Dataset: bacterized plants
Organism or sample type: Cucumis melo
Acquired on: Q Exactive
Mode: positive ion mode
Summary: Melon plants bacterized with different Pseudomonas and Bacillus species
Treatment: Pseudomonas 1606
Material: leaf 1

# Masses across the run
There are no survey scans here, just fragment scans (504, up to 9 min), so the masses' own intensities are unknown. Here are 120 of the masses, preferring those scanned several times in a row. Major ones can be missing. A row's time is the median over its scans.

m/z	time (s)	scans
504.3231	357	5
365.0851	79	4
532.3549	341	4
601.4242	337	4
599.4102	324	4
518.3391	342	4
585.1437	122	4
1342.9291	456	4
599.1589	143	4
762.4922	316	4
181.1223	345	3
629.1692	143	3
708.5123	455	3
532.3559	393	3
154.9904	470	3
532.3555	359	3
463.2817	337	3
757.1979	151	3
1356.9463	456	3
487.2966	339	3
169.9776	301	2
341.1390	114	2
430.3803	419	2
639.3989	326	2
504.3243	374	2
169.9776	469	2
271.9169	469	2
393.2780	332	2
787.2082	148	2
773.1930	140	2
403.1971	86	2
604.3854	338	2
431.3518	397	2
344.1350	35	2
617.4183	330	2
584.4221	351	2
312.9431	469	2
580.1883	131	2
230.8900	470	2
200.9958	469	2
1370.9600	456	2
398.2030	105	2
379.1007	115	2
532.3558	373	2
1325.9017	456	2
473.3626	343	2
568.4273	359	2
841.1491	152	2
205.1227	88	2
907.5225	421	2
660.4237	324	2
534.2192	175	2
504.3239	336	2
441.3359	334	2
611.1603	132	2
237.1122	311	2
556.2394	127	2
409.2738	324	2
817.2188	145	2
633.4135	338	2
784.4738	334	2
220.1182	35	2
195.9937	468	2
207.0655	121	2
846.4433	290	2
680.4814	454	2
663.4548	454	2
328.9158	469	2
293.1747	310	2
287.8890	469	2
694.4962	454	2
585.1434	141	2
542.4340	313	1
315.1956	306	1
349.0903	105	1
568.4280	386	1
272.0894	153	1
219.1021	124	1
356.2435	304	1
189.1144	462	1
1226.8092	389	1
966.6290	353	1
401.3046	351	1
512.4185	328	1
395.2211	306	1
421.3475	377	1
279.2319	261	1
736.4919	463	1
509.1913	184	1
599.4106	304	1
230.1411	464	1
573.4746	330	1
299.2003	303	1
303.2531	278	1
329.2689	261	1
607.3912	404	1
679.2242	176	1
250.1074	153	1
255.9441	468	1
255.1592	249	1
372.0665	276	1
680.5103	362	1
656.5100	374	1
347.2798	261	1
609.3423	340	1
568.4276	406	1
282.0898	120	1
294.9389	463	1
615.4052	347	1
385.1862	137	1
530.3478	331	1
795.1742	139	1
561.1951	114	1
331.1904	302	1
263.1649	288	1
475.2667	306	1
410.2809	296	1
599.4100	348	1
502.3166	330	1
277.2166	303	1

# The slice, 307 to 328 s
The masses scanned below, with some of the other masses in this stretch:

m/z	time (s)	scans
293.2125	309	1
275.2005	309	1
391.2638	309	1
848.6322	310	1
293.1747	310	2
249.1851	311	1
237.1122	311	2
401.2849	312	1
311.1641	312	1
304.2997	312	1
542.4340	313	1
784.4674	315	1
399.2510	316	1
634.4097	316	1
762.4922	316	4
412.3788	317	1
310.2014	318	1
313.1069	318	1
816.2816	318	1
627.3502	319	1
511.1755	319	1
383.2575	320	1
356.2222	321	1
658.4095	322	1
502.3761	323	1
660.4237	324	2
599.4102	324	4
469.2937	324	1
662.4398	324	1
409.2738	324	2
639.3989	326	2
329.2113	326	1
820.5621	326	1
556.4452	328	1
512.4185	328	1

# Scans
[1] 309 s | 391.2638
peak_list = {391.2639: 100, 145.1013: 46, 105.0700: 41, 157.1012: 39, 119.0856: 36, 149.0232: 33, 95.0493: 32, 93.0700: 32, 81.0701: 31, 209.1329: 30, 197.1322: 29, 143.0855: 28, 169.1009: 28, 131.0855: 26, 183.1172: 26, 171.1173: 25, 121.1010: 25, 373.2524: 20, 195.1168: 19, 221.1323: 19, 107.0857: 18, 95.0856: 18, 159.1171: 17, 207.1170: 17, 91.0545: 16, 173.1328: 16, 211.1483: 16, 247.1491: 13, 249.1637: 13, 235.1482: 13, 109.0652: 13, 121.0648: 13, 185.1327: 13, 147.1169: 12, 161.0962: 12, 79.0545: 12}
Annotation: Best ion formula, uncertain: C27H35O2+.
Fragment ions:
  79.0545 C6H7+
  81.0701 C6H9+
  91.0545 C7H7+
  93.0700 C7H9+
  95.0493 C6H7O+
  95.0856 C7H11+
  105.0700 C8H9+
  107.0857 C8H11+
  109.0652 C7H9O+
  119.0856 C9H11+
  121.0648 C8H9O+
  121.1010 C9H13+
  131.0855 C10H11+
  143.0855 C11H11+
  145.1013 C11H13+
  147.1169 C11H15+
  157.1012 C12H13+
  159.1171 C12H15+
  161.0962 C11H13O+
  169.1009 C13H13+
  171.1173 C13H15+
  173.1328 C13H17+
  183.1172 C14H15+
  185.1327 C14H17+
  195.1168 C15H15+ (C12H20O2 lost)
  197.1322 C15H17+ (C12H18O2 lost)
  207.1170 C16H15+ (C11H20O2 lost)
  209.1329 C16H17+ (C11H18O2 lost)
  211.1483 C16H19+ (C11H16O2 lost)
  221.1323 C17H17+ (C10H18O2 lost)
  235.1482 C18H19+ (C9H16O2 lost)
  247.1491 C19H19+ (C8H16O2 lost)
  249.1637 C19H21+ (C8H14O2 lost)
  373.2524 C27H33O+ (H2O lost)
  391.2639 C27H35O2+ (precursor)

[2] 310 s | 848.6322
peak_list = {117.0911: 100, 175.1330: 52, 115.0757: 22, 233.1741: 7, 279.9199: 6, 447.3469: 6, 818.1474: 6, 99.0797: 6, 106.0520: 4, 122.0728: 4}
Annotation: Likely CC(O)COC(C)COC(C)COC(C)COC(C)COC(C)COC(C)COC(C)COC(C)COC(C)COC(C)COC(C)COC(C)COC(C)CO (C42H86O15, [M+NH4]+). Class: Organooxygen compounds.
Chance of each structure for C42H86O15 [M+NH4]+:
  CC(O)COC(C)COC(C)COC(C)COC(C)COC(C)COC(C)COC(C)COC(C)COC(C)COC(C)COC(C)COC(C)COC(C)CO (77%)
  something else (23%)
Fragment ions:
  99.0797 C6H11O+
  115.0757 C6H11O2+
  117.0911 C6H13O2+
  175.1330 C9H19O3+
  233.1741 C12H25O4+
  447.3469 C28H47O4+

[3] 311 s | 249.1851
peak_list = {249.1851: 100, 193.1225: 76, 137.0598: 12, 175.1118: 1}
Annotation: Likely 3',5'-Bis(tert-butyl)-4'-hydroxyacetophenone, CC(=O)c1cc(C(C)(C)C)c(O)c(C(C)(C)C)c1 (C16H24O2, [M+H]+).
Chance of each structure for C16H24O2 [M+H]+:
  3',5'-Bis(tert-butyl)-4'-hydroxyacetophenone, CC(=O)c1cc(C(C)(C)C)c(O)c(C(C)(C)C)c1 (86%)
  1-(3,5-dibutyl-4-hydroxyphenyl)ethanone, CCCCc1cc(C(C)=O)cc(CCCC)c1O (4%)
  something else (10%)
Fragment ions:
  137.0598 C8H9O2+ (C8H16 lost)
  193.1225 C12H17O2+ (C4H8 lost)
  249.1851 C16H25O2+ (precursor)

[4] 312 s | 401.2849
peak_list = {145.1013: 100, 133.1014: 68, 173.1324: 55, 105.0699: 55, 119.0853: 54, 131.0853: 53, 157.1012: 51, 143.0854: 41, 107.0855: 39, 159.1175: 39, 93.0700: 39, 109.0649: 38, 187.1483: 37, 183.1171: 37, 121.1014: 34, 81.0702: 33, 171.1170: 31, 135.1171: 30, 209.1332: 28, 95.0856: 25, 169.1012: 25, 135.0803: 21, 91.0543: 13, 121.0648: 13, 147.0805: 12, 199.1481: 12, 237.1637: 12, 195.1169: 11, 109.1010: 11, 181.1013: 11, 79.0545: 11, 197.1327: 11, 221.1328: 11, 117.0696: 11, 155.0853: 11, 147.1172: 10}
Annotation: Candidate ion formulas, none certain: C29H37O+, score 0.89. If C29H37O+: assigned ions: 237.1637 C18H21+, 221.1328 C17H17+, 209.1332 C16H17+, 199.1481 C15H19+, 197.1327 C15H17+, 195.1169 C15H15+, 187.1483 C14H19+, 183.1171 C14H15+, 181.1013 C14H13+, 173.1324 C13H17+, 171.1170 C13H15+, 169.1012 C13H13+, 159.1175 C12H15+, 157.1012 C12H13+, 155.0853 C12H11+, 147.1172 C11H15+, 147.0805 C10H11O+, 145.1013 C11H13+, 143.0854 C11H11+, 135.1171 C10H15+, 135.0803 C9H11O+, 133.1014 C10H13+, 131.0853 C10H11+, 121.1014 C9H13+, 121.0648 C8H9O+, 119.0853 C9H11+, 117.0696 C9H9+, 109.1010 C8H13+, 109.0649 C7H9O+, 107.0855 C8H11+, 105.0699 C8H9+, 95.0856 C7H11+, 93.0700 C7H9+, 91.0543 C7H7+, 81.0702 C6H9+, 79.0545 C6H7+.

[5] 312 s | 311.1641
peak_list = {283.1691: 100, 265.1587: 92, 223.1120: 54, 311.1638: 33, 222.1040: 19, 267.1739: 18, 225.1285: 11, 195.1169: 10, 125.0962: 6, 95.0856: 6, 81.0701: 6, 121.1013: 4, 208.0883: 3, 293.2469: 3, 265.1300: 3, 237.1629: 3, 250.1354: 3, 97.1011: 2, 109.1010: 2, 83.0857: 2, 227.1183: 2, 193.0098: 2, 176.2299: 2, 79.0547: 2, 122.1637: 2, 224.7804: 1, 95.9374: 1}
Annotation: Composition C20H23O3+; not identified further.
Fragment ions:
  81.0701 C6H9+
  95.0856 C7H11+
  125.0962 C8H13O+ (C12H10O2 lost)
  195.1169 C15H15+ (C5H8O3 lost)
  222.1040 C16H14O+•
  223.1120 C16H15O+ (C4H8O2 lost)
  225.1285 C16H17O+ (C4H6O2 lost)
  265.1587 C19H21O+ (CH2O2 lost)
  267.1739 C19H23O+ (CO2 lost)
  283.1691 C19H23O2+ (CO lost)
  311.1638 C20H23O3+ (precursor)

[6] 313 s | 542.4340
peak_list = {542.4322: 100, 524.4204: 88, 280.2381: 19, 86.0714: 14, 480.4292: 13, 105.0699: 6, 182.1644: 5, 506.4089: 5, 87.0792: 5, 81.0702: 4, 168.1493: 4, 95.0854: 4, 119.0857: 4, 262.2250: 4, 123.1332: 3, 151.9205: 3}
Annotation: Small ions: 168.1493 C9H18N3+, 105.0699 C8H9+, 86.0714 C3H8N3+, 81.0702 C6H9+.

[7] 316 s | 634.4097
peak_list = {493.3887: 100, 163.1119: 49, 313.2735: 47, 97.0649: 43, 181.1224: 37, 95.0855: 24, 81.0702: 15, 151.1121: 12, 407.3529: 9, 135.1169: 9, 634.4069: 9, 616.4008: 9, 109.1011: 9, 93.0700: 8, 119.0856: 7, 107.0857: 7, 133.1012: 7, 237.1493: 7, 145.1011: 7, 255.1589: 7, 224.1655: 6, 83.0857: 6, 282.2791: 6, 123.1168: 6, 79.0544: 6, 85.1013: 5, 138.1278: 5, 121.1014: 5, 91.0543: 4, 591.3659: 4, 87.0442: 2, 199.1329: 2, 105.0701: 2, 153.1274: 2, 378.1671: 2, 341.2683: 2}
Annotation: Best ion formula, uncertain: C32H61NO9P+.
Fragment ions:
  79.0544 C6H7+
  81.0702 C6H9+
  83.0857 C6H11+
  85.1013 C6H13+
  91.0543 C7H7+
  93.0700 C7H9+
  95.0855 C7H11+
  97.0649 C6H9O+
  107.0857 C8H11+
  109.1011 C8H13+
  119.0856 C9H11+
  121.1014 C9H13+
  123.1168 C9H15+
  133.1012 C10H13+
  135.1169 C10H15+
  138.1278 C9H16N+
  145.1011 C11H13+
  151.1121 C10H15O+
  163.1119 C11H15O+
  181.1224 C11H17O2+
  224.1655 C13H22NO2+
  237.1493 C14H21O3+
  255.1589 C14H23O4+
  282.2791 C18H36NO+
  313.2735 C19H37O3+
  407.3529 C26H47O3+
  493.3887 C30H53O5+ (C2H8NO4P lost)
  591.3659 C30H56O9P+ (C2H5N lost)
  634.4069 C32H61NO9P+ (precursor)

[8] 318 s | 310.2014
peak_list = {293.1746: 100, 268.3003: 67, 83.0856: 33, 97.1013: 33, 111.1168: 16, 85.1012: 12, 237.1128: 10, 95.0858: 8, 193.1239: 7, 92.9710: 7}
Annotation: Best ion formula, uncertain: C17H28NO4+.
Fragment ions:
  83.0856 C6H11+
  85.1012 C6H13+
  95.0858 C7H11+
  97.1013 C7H13+
  111.1168 C8H15+ (C9H13NO4 lost)
  237.1128 C13H17O4+ (C4H11N lost)
  293.1746 C17H25O4+ (NH3 lost)

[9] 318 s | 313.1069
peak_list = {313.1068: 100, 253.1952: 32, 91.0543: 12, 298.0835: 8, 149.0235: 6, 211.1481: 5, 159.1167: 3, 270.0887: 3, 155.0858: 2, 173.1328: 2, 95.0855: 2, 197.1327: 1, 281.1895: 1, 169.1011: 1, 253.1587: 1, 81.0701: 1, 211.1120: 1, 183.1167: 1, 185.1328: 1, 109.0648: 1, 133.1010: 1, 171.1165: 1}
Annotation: Ion C18H17O5+, likely [M+H]+ of C18H16O5; structure open.

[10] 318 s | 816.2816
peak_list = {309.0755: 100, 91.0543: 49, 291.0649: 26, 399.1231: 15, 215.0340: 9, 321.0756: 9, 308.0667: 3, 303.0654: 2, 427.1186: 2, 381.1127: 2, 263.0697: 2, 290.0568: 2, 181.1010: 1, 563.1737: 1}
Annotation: Best ion formula, uncertain: C50H42NO10+.
Chance of each structure for C50H38O10 [M+NH4]+:
  O=C(Cc1ccccc1)Oc1c(OC(=O)Cc2ccccc2)c(-c2ccc(O)cc2)c(OC(=O)Cc2ccccc2)c(OC(=O)Cc2ccccc2)c1-c1ccc(O)cc1 (45%)
  something else (55%)
Fragment ions:
  91.0543 C7H7+
  215.0340 C12H7O4+
  291.0649 C18H11O4+
  309.0755 C18H13O5+
  321.0756 C19H13O5+
  399.1231 C25H19O5+

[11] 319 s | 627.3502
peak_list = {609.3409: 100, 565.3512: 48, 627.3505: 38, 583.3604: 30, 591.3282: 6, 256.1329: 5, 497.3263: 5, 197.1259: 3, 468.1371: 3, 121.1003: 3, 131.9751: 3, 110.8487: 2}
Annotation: Losses from the precursor: H2O to 609.3409, CO2 to 583.3604.

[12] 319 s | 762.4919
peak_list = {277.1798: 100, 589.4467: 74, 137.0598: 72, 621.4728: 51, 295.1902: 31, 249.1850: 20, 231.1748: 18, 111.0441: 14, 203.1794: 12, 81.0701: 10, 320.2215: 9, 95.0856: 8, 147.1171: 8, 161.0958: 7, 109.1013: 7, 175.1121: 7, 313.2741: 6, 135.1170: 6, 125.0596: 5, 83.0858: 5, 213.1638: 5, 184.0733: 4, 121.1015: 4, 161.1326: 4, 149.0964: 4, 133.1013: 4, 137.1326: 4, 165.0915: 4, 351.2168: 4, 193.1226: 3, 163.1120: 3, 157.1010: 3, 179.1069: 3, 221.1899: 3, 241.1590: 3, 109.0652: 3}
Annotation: Losses from the precursor: C2H8NO4P to 621.4728. Small ions: 147.1171 C11H15+, 135.1170 C10H15+, 125.0596 C7H9O2+, 111.0441 C6H7O2+, 109.1013 C8H13+, 95.0856 C7H11+, 81.0701 C6H9+.

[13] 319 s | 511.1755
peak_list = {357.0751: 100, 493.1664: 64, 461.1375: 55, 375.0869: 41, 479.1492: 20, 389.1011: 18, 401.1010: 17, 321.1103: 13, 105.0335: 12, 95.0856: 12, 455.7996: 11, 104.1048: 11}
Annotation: Ion C31H27O7+, likely [M+H]+ of C31H26O7; structure open.
Fragment ions:
  95.0856 C7H11+
  105.0335 C7H5O+
  357.0751 C22H13O5+ (C9H14O2 lost)
  375.0869 C22H15O6+ (C9H12O lost)
  389.1011 C23H17O6+ (C8H10O lost)
  401.1010 C24H17O6+ (C7H10O lost)
  461.1375 C30H21O5+
  479.1492 C30H23O6+ (CH4O lost)
  493.1664 C31H25O6+ (H2O lost)

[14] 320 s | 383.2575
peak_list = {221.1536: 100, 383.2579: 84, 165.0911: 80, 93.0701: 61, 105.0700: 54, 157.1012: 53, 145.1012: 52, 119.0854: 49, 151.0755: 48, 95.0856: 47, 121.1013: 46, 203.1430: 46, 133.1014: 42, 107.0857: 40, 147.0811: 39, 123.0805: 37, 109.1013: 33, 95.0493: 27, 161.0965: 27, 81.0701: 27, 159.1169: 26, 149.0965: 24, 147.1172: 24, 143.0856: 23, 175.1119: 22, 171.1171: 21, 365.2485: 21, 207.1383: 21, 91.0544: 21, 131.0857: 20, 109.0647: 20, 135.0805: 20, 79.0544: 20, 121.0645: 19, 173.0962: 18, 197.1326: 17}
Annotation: Ion C25H35O3+, likely [M+H]+ of C25H34O3; structure open.
Chance of each structure for C25H34O3 [M+H]+:
  5,6-epoxy-3-hydroxy-5,6-dihydro-12'-apo-beta-caroten-12'-al, CC(C=O)=CC=CC=C(C)C=CC=C(C)C=CC12OC1(C)CC(O)CC2(C)C (25%)
  CC(C=O)=CC=CC=C(C)C=CC=C(C)C=C=C1C(C)(C)CC(O)CC1(C)O (4%)
  CC(C=CC=C(C)C=CC1=C(C)C(=O)C(O)CC1(C)C)=CC=CC=C(C)CO (in silico) (3%)
  something else (68%)
Fragment ions:
  79.0544 C6H7+
  81.0701 C6H9+
  91.0544 C7H7+
  93.0701 C7H9+
  95.0493 C6H7O+
  95.0856 C7H11+
  105.0700 C8H9+
  107.0857 C8H11+
  109.0647 C7H9O+
  109.1013 C8H13+
  119.0854 C9H11+
  121.0645 C8H9O+
  121.1013 C9H13+
  123.0805 C8H11O+
  131.0857 C10H11+
  133.1014 C10H13+
  135.0805 C9H11O+
  143.0856 C11H11+
  145.1012 C11H13+
  147.0811 C10H11O+
  147.1172 C11H15+
  149.0965 C10H13O+
  151.0755 C9H11O2+
  157.1012 C12H13+
  159.1169 C12H15+
  161.0965 C11H13O+
  165.0911 C10H13O2+
  171.1171 C13H15+
  173.0962 C12H13O+
  175.1119 C12H15O+
  197.1326 C15H17+ (C10H18O3 lost)
  203.1430 C14H19O+ (C11H16O2 lost)
  207.1383 C13H19O2+ (C12H16O lost)
  221.1536 C14H21O2+ (C11H14O lost)
  365.2485 C25H33O2+ (H2O lost)
  383.2579 C25H35O3+ (precursor)

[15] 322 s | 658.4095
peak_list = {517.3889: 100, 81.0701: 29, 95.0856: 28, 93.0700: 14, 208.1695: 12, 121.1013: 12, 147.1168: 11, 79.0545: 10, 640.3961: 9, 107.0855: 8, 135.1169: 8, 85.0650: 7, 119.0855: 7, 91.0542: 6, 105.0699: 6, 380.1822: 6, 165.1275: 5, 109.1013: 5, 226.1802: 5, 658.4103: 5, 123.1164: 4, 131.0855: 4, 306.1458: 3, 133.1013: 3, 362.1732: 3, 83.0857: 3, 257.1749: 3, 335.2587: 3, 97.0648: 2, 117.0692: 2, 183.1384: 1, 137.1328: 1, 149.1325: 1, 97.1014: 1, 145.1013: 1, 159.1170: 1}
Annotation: Best ion formula, uncertain: C34H61NO9P+.
Fragment ions:
  79.0545 C6H7+
  81.0701 C6H9+
  85.0650 C5H9O+
  91.0542 C7H7+
  93.0700 C7H9+
  95.0856 C7H11+
  105.0699 C8H9+
  107.0855 C8H11+
  109.1013 C8H13+
  119.0855 C9H11+
  121.1013 C9H13+
  123.1164 C9H15+
  135.1169 C10H15+
  147.1168 C11H15+
  165.1275 C11H17O+
  208.1695 C13H22NO+
  226.1802 C13H24NO2+
  380.1822 C16H31NO7P+
  517.3889 C32H53O5+ (C2H8NO4P lost)
  640.3961 C34H59NO8P+ (H2O lost)
  658.4103 C34H61NO9P+ (precursor)

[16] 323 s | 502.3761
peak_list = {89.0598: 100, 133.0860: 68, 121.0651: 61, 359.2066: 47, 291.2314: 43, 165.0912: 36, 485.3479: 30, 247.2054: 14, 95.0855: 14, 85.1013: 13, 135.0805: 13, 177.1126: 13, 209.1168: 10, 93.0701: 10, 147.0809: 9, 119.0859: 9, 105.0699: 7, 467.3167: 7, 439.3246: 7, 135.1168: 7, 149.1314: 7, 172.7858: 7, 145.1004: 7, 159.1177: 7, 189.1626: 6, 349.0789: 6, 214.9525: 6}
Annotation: Ion C27H52NO7+, likely [M+NH4]+ of C27H48O7; structure open. Class: Benzene and substituted derivatives.
Chance of each structure for C27H48O7 [M+NH4]+:
  CCCCCCC(C)(C)c1ccc(OCCOCCOCCOCCOCCOCCO)cc1 (21%)
  CCCCCCCCCc1ccc(OCCOCCOCCOCCOCCOCCO)cc1 (14%)
  something else (65%)
Fragment ions:
  85.1013 C6H13+
  93.0701 C7H9+
  95.0855 C7H11+
  105.0699 C8H9+
  119.0859 C9H11+
  121.0651 C8H9O+
  135.0805 C9H11O+
  135.1168 C10H15+
  145.1004 C11H13+
  147.0809 C10H11O+
  159.1177 C12H15+
  165.0912 C10H13O2+
  209.1168 C12H17O3+
  247.2054 C17H27O+
  359.2066 C18H31O7+ (C9H21N lost)
  485.3479 C27H49O7+ (NH3 lost)

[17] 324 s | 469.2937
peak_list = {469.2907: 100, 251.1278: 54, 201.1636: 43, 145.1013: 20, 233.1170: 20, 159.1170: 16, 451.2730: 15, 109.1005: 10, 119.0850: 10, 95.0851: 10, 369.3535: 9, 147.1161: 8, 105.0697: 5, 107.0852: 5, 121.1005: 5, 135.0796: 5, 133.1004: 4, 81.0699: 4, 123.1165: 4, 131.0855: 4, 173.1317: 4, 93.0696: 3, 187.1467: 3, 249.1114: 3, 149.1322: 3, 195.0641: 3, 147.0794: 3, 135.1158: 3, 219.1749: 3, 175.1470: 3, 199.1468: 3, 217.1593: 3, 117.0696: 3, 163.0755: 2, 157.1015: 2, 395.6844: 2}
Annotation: Small ions: 159.1170 C12H15+, 149.1322 C11H17+, 145.1013 C11H13+, 131.0855 C10H11+, 123.1165 C9H15+, 107.0852 C8H11+, 105.0697 C8H9+, 95.0851 C7H11+, 93.0696 C7H9+, 81.0699 C6H9+. Candidate ion formulas, none certain: C22H46O8P+, score 0.45.

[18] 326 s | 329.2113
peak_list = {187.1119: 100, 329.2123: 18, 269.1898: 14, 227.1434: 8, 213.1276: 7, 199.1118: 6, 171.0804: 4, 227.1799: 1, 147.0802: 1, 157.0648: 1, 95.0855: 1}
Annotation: Composition C21H29O3+; not identified further. Class: Prenol lipids.
Fragment ions:
  171.0804 C12H11O+ (C9H18O2 lost)
  187.1119 C13H15O+ (C8H14O2 lost)
  199.1118 C14H15O+ (C7H14O2 lost)
  213.1276 C15H17O+ (C6H12O2 lost)
  227.1434 C16H19O+ (C5H10O2 lost)
  269.1898 C19H25O+ (C2H4O2 lost)
  329.2123 C21H29O3+ (precursor)

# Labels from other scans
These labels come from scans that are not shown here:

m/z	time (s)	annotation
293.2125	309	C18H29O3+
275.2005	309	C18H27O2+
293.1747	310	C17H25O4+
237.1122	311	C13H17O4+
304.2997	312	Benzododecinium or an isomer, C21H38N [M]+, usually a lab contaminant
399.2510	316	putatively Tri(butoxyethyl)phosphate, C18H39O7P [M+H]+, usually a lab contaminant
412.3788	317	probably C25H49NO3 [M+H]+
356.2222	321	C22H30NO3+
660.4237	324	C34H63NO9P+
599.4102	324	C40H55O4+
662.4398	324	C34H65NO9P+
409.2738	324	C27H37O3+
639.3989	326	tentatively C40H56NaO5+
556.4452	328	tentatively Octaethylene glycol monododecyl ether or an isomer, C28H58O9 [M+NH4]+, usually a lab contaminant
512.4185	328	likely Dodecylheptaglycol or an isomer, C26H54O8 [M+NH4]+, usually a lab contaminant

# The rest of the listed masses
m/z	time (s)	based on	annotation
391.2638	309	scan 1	tentatively C27H35O2+
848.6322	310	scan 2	likely CC(O)COC(C)COC(C)COC(C)COC(C)COC(C)COC(C)COC(C)COC(C)COC(C)COC(C)COC(C)COC(C)COC(C)CO, C42H86O15 [M+NH4]+, usually a lab contaminant
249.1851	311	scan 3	likely 3',5'-Bis(tert-butyl)-4'-hydroxyacetophenone, C16H24O2 [M+H]+, usually a lab contaminant
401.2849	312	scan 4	unlabelled
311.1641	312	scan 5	C20H23O3+
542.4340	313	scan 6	unlabelled
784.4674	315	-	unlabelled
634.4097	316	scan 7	tentatively C32H61NO9P+
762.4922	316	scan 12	unlabelled
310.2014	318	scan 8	tentatively C17H28NO4+
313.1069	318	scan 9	probably C18H16O5 [M+H]+
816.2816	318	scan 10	tentatively C50H42NO10+
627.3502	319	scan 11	unlabelled
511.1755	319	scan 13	probably C31H26O7 [M+H]+
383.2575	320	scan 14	probably C25H34O3 [M+H]+
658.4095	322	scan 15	tentatively C34H61NO9P+
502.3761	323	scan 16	probably C27H48O7 [M+NH4]+
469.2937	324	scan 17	unlabelled
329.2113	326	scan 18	C21H29O3+
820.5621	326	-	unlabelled